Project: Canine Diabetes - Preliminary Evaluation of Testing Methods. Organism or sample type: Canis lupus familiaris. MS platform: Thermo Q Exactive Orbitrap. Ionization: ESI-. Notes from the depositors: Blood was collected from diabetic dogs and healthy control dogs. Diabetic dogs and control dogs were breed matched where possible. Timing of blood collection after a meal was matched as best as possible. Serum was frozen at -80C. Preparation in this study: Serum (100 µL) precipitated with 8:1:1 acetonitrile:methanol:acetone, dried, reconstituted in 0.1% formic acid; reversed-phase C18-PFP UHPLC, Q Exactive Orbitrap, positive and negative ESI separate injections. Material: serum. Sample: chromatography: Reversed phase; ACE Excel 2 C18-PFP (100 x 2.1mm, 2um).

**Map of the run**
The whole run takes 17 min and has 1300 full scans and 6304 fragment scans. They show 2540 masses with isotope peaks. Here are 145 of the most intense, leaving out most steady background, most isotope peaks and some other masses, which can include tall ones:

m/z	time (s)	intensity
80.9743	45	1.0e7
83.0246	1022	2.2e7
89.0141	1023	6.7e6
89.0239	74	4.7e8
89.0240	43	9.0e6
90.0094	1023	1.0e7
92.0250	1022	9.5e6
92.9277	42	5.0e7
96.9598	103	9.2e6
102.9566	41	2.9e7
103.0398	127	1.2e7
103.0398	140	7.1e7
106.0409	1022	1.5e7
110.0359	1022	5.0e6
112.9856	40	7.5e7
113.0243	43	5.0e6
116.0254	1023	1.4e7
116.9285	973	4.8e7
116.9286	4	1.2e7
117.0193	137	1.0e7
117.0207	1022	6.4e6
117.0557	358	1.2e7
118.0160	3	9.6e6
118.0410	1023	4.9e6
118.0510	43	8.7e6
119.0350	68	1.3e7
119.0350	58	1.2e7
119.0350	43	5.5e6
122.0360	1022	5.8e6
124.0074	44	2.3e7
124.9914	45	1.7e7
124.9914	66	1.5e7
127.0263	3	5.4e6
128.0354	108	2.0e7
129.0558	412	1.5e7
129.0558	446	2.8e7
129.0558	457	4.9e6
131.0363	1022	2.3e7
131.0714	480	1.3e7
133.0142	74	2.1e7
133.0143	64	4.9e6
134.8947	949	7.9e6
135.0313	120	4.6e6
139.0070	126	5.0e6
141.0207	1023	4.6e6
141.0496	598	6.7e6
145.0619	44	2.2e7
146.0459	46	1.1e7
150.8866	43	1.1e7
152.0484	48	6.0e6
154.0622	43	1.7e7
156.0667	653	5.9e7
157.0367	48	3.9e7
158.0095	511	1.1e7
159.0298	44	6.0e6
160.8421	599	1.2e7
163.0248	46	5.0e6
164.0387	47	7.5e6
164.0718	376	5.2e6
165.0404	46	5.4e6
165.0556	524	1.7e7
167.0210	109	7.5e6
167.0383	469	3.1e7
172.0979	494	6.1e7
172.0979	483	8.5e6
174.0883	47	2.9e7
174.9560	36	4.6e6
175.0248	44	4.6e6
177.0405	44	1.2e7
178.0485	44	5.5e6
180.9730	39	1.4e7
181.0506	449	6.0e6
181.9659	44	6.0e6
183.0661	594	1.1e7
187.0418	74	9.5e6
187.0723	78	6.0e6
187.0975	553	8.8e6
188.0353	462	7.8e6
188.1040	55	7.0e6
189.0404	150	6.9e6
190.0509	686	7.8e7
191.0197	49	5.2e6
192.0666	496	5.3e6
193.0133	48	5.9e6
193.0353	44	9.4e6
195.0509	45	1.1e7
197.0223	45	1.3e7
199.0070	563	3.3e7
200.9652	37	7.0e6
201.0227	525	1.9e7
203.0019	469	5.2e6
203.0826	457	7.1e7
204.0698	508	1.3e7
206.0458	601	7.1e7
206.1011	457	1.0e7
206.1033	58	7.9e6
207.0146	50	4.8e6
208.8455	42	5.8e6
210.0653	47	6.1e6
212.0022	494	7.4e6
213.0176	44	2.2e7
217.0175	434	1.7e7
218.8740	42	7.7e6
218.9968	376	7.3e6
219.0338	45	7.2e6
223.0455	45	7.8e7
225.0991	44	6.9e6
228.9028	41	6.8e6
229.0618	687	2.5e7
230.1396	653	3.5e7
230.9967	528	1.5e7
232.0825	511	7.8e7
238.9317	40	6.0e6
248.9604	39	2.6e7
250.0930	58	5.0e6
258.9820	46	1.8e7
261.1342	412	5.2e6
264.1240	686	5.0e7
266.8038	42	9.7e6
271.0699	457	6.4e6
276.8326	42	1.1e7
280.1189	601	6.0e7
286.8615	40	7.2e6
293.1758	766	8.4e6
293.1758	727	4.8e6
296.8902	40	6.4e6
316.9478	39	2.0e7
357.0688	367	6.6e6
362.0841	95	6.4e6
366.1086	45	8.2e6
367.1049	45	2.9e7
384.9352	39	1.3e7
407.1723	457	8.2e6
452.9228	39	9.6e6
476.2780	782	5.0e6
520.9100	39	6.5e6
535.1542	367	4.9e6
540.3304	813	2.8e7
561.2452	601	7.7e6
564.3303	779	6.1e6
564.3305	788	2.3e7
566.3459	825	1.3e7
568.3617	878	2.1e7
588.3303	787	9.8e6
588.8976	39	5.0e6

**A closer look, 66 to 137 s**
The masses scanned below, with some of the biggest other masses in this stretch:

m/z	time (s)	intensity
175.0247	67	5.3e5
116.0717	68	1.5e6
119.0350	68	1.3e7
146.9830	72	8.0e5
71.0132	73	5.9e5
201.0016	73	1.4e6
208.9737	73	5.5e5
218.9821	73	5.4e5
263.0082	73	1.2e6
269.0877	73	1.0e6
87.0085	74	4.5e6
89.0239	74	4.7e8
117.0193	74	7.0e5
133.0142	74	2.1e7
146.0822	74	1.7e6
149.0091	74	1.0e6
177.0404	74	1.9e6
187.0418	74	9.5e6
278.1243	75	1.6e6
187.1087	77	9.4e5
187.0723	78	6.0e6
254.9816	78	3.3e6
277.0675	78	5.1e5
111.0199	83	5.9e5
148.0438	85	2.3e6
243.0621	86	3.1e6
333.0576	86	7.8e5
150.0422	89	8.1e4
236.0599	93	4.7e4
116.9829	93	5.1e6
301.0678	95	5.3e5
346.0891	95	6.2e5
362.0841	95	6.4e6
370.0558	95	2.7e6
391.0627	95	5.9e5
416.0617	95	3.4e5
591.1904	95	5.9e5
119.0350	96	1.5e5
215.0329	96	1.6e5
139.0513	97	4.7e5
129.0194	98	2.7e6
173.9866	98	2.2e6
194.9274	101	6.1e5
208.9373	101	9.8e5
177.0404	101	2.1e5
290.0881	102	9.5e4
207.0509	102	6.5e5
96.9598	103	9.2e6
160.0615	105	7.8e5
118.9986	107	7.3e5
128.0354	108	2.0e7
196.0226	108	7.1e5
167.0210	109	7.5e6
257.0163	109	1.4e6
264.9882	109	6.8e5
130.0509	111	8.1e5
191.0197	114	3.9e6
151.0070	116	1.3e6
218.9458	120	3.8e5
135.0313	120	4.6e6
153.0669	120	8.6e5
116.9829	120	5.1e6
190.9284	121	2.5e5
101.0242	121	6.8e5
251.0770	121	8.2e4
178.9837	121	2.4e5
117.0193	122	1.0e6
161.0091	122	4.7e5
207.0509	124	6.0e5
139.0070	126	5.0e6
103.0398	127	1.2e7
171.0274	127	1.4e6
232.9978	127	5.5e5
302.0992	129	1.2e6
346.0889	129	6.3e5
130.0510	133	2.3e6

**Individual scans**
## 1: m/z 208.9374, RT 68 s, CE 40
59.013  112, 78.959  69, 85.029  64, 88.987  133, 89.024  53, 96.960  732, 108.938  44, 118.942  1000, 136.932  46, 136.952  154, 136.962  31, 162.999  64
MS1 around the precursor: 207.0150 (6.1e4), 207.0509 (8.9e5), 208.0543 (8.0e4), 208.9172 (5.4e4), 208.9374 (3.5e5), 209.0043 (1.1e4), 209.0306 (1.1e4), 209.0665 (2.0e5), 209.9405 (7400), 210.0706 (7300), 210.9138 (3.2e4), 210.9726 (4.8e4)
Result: Likely inorganic or metal-containing ion.

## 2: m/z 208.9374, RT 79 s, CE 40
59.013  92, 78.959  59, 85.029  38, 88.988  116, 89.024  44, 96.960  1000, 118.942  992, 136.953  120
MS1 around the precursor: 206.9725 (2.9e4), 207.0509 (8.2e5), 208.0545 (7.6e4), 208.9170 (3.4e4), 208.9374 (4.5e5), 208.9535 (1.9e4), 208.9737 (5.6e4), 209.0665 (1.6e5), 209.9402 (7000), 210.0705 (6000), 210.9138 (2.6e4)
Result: Likely inorganic or metal-containing ion.

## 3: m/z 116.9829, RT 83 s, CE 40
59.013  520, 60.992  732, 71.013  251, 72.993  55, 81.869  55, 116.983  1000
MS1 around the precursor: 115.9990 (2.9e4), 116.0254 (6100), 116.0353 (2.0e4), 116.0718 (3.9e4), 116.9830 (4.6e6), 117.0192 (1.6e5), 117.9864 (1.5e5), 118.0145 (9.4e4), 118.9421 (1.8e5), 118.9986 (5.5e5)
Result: The ion is C3HO5-.

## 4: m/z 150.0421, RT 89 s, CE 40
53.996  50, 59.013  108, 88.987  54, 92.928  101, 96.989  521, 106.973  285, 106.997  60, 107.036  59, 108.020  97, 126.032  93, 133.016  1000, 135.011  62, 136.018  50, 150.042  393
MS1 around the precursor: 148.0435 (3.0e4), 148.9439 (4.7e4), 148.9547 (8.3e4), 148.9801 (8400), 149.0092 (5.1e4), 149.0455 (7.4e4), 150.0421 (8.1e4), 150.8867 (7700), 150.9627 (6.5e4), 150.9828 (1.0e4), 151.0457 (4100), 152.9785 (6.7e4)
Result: Tentatively guanine, Nc1nc(O)c2[nH]cnc2n1 or a related isomer (C5H5N5O, [M-H]-).
Annotated peaks: 107.036 = C4H3N4- loss of HNCO; 108.020 = C4H2N3O- loss of CH2N2; 150.042 = C5H4N5O- (precursor)
Ranked candidates for C5H5N5O [M-H]-: guanine, Nc1nc(O)c2[nH]cnc2n1, p=0.45; other, p=0.55

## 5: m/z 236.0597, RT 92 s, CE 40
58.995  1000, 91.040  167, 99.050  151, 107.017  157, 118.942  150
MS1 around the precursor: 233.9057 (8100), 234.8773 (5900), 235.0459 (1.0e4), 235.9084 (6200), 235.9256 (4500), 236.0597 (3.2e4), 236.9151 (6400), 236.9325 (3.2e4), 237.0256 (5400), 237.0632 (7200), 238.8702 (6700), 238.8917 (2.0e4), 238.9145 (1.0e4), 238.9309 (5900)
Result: Losses from the precursor: C5H7NO3 to 107.017. No formula scored well. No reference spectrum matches.

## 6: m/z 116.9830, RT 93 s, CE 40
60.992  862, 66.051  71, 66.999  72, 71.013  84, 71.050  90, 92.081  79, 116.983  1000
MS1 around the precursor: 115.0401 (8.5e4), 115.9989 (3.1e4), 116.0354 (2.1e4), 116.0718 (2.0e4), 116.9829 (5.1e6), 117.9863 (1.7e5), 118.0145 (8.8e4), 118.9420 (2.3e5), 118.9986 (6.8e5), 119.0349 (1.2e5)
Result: Ion C3HO5-, likely [M-H]- of C3H2O5; structure open.
Annotated peaks: 60.992 = CHO3- loss of C2O2; 116.983 = C3HO5- (precursor)
Ranked candidates for C3H2O5 [M-H]-: carboxy 2-oxoacetate, O=CC(=O)OC(=O)O, p=0.16; O=C1OC(=O)C(O)O1 (in silico), p=0.11; 1,2,6,7-tetraoxaspiro[2.4]heptan-4-one, O=C1COOC12OO2, p=0.03; Mesoxalic acid, O=C(O)C(=O)C(=O)O, p=0.03; other, p=0.67

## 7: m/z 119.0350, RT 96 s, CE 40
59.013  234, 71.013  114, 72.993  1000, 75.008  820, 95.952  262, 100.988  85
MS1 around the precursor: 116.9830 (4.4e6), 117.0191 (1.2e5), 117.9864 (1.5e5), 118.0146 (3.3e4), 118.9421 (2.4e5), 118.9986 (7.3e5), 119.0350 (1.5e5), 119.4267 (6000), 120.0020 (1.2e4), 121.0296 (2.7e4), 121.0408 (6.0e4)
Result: The ion is C4H7O4-.
Annotated peaks: 59.013 = C2H3O2- loss of C2H4O2; 71.013 = C3H3O2- loss of CH4O2; 72.993 = C2HO3- loss of C2H6O; 75.008 = C2H3O3- loss of C2H4O

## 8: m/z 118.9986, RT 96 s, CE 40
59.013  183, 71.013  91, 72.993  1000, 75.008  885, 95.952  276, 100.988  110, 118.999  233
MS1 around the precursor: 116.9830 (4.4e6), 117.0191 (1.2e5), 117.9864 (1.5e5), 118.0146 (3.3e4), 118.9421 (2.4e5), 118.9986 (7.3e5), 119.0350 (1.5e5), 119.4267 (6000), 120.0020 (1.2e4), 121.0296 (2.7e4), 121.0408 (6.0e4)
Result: The ion is C3H3O5-.
Annotated peaks: 72.993 = C2HO3- loss of CH2O2; 75.008 = C2H3O3- loss of CO2; 100.988 = C3HO4- loss of H2O; 118.999 = C3H3O5- (precursor)

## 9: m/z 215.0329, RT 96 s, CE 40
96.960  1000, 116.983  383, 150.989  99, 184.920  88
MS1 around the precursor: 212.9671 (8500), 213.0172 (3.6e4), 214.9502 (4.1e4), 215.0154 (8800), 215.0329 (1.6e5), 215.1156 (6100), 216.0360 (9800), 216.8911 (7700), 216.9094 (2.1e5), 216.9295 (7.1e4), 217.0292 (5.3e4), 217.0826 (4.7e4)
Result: Likely inorganic or metal-containing ion.

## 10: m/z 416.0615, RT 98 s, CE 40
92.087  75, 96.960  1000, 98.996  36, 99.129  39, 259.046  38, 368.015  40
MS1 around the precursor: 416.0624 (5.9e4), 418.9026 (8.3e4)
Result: Tentative formulas, best first: C11H18N3O12S- 0.09. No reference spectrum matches.

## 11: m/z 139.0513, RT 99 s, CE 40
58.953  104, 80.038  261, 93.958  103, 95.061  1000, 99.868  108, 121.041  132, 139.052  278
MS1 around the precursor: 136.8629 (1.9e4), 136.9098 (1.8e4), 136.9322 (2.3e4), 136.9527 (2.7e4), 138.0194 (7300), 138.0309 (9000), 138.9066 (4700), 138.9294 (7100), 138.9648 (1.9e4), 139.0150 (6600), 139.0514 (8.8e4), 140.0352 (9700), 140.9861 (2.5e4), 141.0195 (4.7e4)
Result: The ion is C6H7N2O2-.
Annotated peaks: 80.038 = C4H4N2-•; 95.061 = C5H7N2- loss of CO2; 121.041 = C6H5N2O- loss of H2O; 139.052 = C6H7N2O2- (precursor)

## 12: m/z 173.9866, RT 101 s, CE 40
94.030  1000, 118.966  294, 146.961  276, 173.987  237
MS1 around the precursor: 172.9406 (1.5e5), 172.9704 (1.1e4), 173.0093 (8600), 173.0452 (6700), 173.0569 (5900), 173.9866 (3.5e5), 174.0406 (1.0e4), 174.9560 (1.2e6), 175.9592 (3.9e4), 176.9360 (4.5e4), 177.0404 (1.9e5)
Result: Ion C5H4NO4S-, likely [M-H]- of C5H5NO4S; structure open.
Annotated peaks: 94.030 = C5H4NO- loss of SO3; 173.987 = C5H4NO4S- (precursor)

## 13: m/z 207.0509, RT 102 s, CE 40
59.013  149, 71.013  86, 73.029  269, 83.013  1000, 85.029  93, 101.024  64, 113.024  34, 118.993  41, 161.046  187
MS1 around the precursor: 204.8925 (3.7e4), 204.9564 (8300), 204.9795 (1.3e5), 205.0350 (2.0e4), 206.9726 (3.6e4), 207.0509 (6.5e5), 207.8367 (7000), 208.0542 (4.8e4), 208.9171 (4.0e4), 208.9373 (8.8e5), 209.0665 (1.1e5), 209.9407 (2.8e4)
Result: The ion is C7H11O7-.
Annotated peaks: 59.013 = C2H3O2-; 71.013 = C3H3O2-; 73.029 = C3H5O2-; 83.013 = C4H3O2-; 85.029 = C4H5O2-; 101.024 = C4H5O3-; 161.046 = C6H9O5- loss of CH2O2

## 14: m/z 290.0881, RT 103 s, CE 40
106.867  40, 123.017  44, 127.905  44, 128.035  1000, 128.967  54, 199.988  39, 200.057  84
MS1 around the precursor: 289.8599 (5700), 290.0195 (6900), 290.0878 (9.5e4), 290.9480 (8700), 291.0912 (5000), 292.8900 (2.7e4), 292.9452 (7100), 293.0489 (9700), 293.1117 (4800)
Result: Ion C11H16NO8-, likely [M-H]- of C11H17NO8; structure open.
Annotated peaks: 128.035 = C5H6NO3-; 200.057 = C8H10NO5- loss of C3H6O3
Ranked candidates for C11H17NO8 [M-H]-: O=C(O)C1CCC(=O)N1C1(CO)OC(CO)C(O)C1O, p=0.20; other, p=0.80

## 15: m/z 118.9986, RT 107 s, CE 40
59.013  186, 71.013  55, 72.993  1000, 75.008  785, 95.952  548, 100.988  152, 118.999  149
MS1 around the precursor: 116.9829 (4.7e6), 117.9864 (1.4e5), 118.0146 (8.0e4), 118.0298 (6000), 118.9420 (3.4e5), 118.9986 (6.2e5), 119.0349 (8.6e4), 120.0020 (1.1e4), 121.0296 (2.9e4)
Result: The ion is C3H3O5-.
Annotated peaks: 72.993 = C2HO3- loss of CH2O2; 75.008 = C2H3O3- loss of CO2; 100.988 = C3HO4- loss of H2O; 118.999 = C3H3O5- (precursor)

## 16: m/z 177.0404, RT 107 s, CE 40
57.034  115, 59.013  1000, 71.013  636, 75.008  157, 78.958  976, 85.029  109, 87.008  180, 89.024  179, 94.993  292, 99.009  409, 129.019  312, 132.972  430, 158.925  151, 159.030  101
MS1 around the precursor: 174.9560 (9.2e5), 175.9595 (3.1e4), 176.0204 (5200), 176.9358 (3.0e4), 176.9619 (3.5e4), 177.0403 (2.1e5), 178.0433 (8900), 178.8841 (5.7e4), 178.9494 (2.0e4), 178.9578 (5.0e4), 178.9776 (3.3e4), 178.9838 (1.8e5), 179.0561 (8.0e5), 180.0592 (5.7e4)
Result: The ion is C6H9O6-.
Annotated peaks: 57.034 = C3H5O-; 59.013 = C2H3O2-; 71.013 = C3H3O2-; 75.008 = C2H3O3-; 85.029 = C4H5O2- loss of C2H4O4; 87.008 = C3H3O3- loss of C3H6O3; 89.024 = C3H5O3- loss of C3H4O3; 99.009 = C4H3O3- loss of C2H6O3; 129.019 = C5H5O4- loss of CH4O2; 159.030 = C6H7O5- loss of H2O

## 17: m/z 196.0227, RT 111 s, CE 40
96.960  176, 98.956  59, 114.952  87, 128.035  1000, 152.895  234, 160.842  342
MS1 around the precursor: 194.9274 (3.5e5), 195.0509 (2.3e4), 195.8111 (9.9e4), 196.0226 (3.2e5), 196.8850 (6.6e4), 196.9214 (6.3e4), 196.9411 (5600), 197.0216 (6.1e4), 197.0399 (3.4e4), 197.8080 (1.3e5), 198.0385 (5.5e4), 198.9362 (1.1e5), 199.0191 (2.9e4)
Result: The ion is C6H7NNaO5-. Another ion of the same compound would help confirm this.
Annotated peaks: 128.035 = C5H6NO3- loss of CHNaO2

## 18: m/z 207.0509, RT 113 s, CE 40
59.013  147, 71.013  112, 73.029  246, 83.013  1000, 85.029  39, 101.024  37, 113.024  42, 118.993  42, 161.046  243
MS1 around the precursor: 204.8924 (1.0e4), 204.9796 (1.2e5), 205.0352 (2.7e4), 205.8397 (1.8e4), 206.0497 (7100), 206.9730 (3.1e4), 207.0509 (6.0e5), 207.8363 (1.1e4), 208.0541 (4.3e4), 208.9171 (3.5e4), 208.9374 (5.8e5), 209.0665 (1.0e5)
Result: The ion is C7H11O7-.
Annotated peaks: 59.013 = C2H3O2-; 71.013 = C3H3O2-; 73.029 = C3H5O2-; 83.013 = C4H3O2-; 113.024 = C5H5O3- loss of C2H6O4; 161.046 = C6H9O5- loss of CH2O2

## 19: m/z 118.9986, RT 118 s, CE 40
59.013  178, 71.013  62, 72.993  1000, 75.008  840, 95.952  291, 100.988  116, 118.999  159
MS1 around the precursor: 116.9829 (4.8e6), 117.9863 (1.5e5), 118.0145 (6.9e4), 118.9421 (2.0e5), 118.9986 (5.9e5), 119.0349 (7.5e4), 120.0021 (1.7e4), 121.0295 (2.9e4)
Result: The ion is C3H3O5-.
Annotated peaks: 72.993 = C2HO3- loss of CH2O2; 75.008 = C2H3O3- loss of CO2; 100.988 = C3HO4- loss of H2O; 118.999 = C3H3O5- (precursor)

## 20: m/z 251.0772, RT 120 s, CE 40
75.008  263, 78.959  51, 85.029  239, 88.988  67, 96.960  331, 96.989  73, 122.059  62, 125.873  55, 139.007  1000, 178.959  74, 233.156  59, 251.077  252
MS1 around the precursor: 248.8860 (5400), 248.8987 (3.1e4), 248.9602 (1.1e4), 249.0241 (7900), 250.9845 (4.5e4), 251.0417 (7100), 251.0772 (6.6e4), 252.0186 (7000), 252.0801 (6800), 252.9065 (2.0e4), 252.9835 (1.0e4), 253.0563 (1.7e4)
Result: Ion formula probably C9H15O8-. Some main peaks are unassigned, so the spectrum may be mixed.

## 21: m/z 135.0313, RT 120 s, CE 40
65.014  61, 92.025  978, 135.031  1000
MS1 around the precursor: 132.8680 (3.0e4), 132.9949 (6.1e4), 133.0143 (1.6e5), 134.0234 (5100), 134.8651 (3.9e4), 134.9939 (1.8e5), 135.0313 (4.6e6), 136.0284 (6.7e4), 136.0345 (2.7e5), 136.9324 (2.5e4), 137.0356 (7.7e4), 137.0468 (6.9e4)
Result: The ion is C5H3N4O-.
Annotated peaks: 65.014 = C3HN2- loss of C2H2N2O; 92.025 = C4H2N3- loss of HNCO; 135.031 = C5H3N4O- (precursor)

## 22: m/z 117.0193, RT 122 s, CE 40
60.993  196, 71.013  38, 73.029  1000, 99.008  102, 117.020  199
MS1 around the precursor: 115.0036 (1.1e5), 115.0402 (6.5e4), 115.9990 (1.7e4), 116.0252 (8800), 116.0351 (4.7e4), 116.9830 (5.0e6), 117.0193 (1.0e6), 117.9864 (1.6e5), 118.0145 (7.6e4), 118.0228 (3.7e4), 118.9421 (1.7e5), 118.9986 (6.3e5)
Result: The ion is C4H5O4-.
Annotated peaks: 60.993 = CHO3- loss of C3H4O; 73.029 = C3H5O2- loss of CO2; 99.008 = C4H3O3- loss of H2O; 117.020 = C4H5O4- (precursor)

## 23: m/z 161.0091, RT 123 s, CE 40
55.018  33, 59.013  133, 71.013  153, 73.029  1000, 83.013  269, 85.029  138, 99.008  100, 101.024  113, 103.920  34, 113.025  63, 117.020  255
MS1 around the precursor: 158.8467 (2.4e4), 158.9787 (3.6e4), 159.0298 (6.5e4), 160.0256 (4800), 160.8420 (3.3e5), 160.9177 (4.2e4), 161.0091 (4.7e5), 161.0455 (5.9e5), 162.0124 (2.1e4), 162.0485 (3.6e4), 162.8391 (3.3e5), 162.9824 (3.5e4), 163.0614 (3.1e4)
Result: The ion is C5H5O6-.
Annotated peaks: 59.013 = C2H3O2-; 71.013 = C3H3O2- loss of C2H2O4; 73.029 = C3H5O2- loss of C2O4; 83.013 = C4H3O2- loss of CH2O4; 99.008 = C4H3O3- loss of CH2O3; 117.020 = C4H5O4- loss of CO2

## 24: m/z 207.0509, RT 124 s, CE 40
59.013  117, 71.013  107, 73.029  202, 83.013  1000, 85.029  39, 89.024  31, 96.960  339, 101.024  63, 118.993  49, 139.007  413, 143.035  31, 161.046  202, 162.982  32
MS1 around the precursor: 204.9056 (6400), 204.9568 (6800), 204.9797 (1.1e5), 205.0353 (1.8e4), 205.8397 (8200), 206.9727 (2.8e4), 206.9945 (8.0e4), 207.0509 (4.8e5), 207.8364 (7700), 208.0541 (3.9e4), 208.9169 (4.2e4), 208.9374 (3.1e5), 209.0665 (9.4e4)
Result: The ion is C7H11O7-.
Annotated peaks: 59.013 = C2H3O2-; 71.013 = C3H3O2-; 73.029 = C3H5O2-; 83.013 = C4H3O2-; 101.024 = C4H5O3-; 161.046 = C6H9O5- loss of CH2O2

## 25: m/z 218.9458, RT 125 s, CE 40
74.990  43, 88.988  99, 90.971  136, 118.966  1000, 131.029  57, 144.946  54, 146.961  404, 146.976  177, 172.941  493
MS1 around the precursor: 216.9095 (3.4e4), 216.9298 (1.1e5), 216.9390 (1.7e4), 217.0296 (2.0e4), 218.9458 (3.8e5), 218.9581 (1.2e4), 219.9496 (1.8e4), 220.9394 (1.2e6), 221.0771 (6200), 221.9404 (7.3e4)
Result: Likely inorganic or metal-containing ion.

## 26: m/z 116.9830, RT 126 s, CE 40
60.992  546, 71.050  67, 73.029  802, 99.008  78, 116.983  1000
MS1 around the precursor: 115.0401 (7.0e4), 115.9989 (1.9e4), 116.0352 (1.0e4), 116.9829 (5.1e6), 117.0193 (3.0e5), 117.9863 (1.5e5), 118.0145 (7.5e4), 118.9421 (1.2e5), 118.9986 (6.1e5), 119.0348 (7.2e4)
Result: Ion formula probably C3HO5-.

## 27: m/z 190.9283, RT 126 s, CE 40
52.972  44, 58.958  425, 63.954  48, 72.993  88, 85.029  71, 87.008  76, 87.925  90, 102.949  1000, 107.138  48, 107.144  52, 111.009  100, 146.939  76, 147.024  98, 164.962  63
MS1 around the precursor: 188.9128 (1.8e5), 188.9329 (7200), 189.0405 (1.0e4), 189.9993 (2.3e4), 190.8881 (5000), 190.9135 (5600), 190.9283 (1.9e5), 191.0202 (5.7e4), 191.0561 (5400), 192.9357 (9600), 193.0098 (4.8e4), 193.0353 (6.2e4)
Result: Likely inorganic or metal-containing ion.

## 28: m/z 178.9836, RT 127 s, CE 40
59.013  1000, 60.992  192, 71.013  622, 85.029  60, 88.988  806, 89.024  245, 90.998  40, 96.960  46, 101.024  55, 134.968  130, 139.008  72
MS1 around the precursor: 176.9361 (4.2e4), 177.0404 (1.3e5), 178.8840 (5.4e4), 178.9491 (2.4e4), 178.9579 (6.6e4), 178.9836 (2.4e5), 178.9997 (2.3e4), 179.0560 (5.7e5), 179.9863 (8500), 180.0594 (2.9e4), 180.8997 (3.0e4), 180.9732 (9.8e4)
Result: The ion at 88.988 would be the monomer if this is a proton-bound dimer. No formula scored well. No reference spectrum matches. The spectrum may be mixed.

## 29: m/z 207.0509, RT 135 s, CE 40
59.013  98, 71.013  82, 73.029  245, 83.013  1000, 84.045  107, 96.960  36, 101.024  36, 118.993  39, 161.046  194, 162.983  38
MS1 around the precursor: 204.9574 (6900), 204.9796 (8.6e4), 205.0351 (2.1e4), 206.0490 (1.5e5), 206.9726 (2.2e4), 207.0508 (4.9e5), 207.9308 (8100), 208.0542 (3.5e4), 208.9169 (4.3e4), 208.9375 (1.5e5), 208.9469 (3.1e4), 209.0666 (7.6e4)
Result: The ion is C7H11O7-.
Annotated peaks: 59.013 = C2H3O2-; 71.013 = C3H3O2-; 73.029 = C3H5O2-; 83.013 = C4H3O2-; 161.046 = C6H9O5- loss of CH2O2

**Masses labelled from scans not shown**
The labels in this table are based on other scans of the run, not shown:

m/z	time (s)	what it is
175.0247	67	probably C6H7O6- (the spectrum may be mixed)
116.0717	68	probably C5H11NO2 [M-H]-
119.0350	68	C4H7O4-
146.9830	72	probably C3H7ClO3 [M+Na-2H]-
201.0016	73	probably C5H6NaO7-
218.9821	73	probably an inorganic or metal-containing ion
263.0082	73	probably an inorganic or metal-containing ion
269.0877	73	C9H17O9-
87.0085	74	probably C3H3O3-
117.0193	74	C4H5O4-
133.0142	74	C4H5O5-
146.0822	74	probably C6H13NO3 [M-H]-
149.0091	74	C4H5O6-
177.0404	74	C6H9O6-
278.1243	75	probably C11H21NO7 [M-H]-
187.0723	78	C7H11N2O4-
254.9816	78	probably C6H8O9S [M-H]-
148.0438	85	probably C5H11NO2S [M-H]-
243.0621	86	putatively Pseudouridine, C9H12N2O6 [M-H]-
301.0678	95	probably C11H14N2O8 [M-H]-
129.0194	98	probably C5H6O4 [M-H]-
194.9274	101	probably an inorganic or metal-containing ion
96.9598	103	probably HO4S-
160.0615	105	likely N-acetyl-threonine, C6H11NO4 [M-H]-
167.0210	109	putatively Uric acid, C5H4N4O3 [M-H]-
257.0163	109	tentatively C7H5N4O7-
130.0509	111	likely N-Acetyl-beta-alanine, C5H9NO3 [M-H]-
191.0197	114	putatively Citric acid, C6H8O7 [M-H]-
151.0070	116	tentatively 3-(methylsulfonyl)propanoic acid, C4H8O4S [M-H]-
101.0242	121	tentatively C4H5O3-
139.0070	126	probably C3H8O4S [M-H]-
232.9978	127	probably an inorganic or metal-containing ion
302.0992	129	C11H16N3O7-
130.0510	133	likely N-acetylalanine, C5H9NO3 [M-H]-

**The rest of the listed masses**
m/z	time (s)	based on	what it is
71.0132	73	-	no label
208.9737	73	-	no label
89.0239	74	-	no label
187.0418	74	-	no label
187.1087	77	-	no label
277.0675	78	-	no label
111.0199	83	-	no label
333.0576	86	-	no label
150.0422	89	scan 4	tentatively guanine or an isomer, C5H5N5O [M-H]-
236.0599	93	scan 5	no label
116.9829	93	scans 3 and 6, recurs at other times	probably C3H2O5 [M-H]- (perhaps background, or a peak's tail)
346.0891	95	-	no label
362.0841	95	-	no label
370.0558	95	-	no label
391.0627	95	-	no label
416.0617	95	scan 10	no label
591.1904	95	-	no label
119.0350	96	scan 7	C4H7O4-
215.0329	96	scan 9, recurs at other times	probably an inorganic or metal-containing ion (perhaps background, or a peak's tail)
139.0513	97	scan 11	C6H7N2O2-
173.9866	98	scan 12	probably C5H5NO4S [M-H]-
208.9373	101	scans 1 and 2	probably an inorganic or metal-containing ion
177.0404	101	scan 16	C6H9O6-
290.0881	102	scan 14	probably C11H17NO8 [M-H]-
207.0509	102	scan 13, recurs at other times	C7H11O7- (perhaps background, or a peak's tail)
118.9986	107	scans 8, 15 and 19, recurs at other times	C3H3O5- (perhaps background, or a peak's tail)
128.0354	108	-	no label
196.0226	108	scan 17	probably C6H7NNaO5-
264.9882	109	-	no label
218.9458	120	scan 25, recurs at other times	probably an inorganic or metal-containing ion (perhaps background, or a peak's tail)
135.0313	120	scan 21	C5H3N4O-
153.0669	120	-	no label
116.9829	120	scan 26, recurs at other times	tentatively C3HO5- (perhaps background, or a peak's tail)
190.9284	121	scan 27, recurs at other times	probably an inorganic or metal-containing ion (perhaps background, or a peak's tail)
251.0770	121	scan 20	tentatively C9H15O8- (the spectrum may be mixed)
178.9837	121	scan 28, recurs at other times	no label (perhaps background, or a peak's tail)
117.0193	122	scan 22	C4H5O4-
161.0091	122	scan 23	C5H5O6-
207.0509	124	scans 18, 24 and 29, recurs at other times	C7H11O7- (perhaps background, or a peak's tail)
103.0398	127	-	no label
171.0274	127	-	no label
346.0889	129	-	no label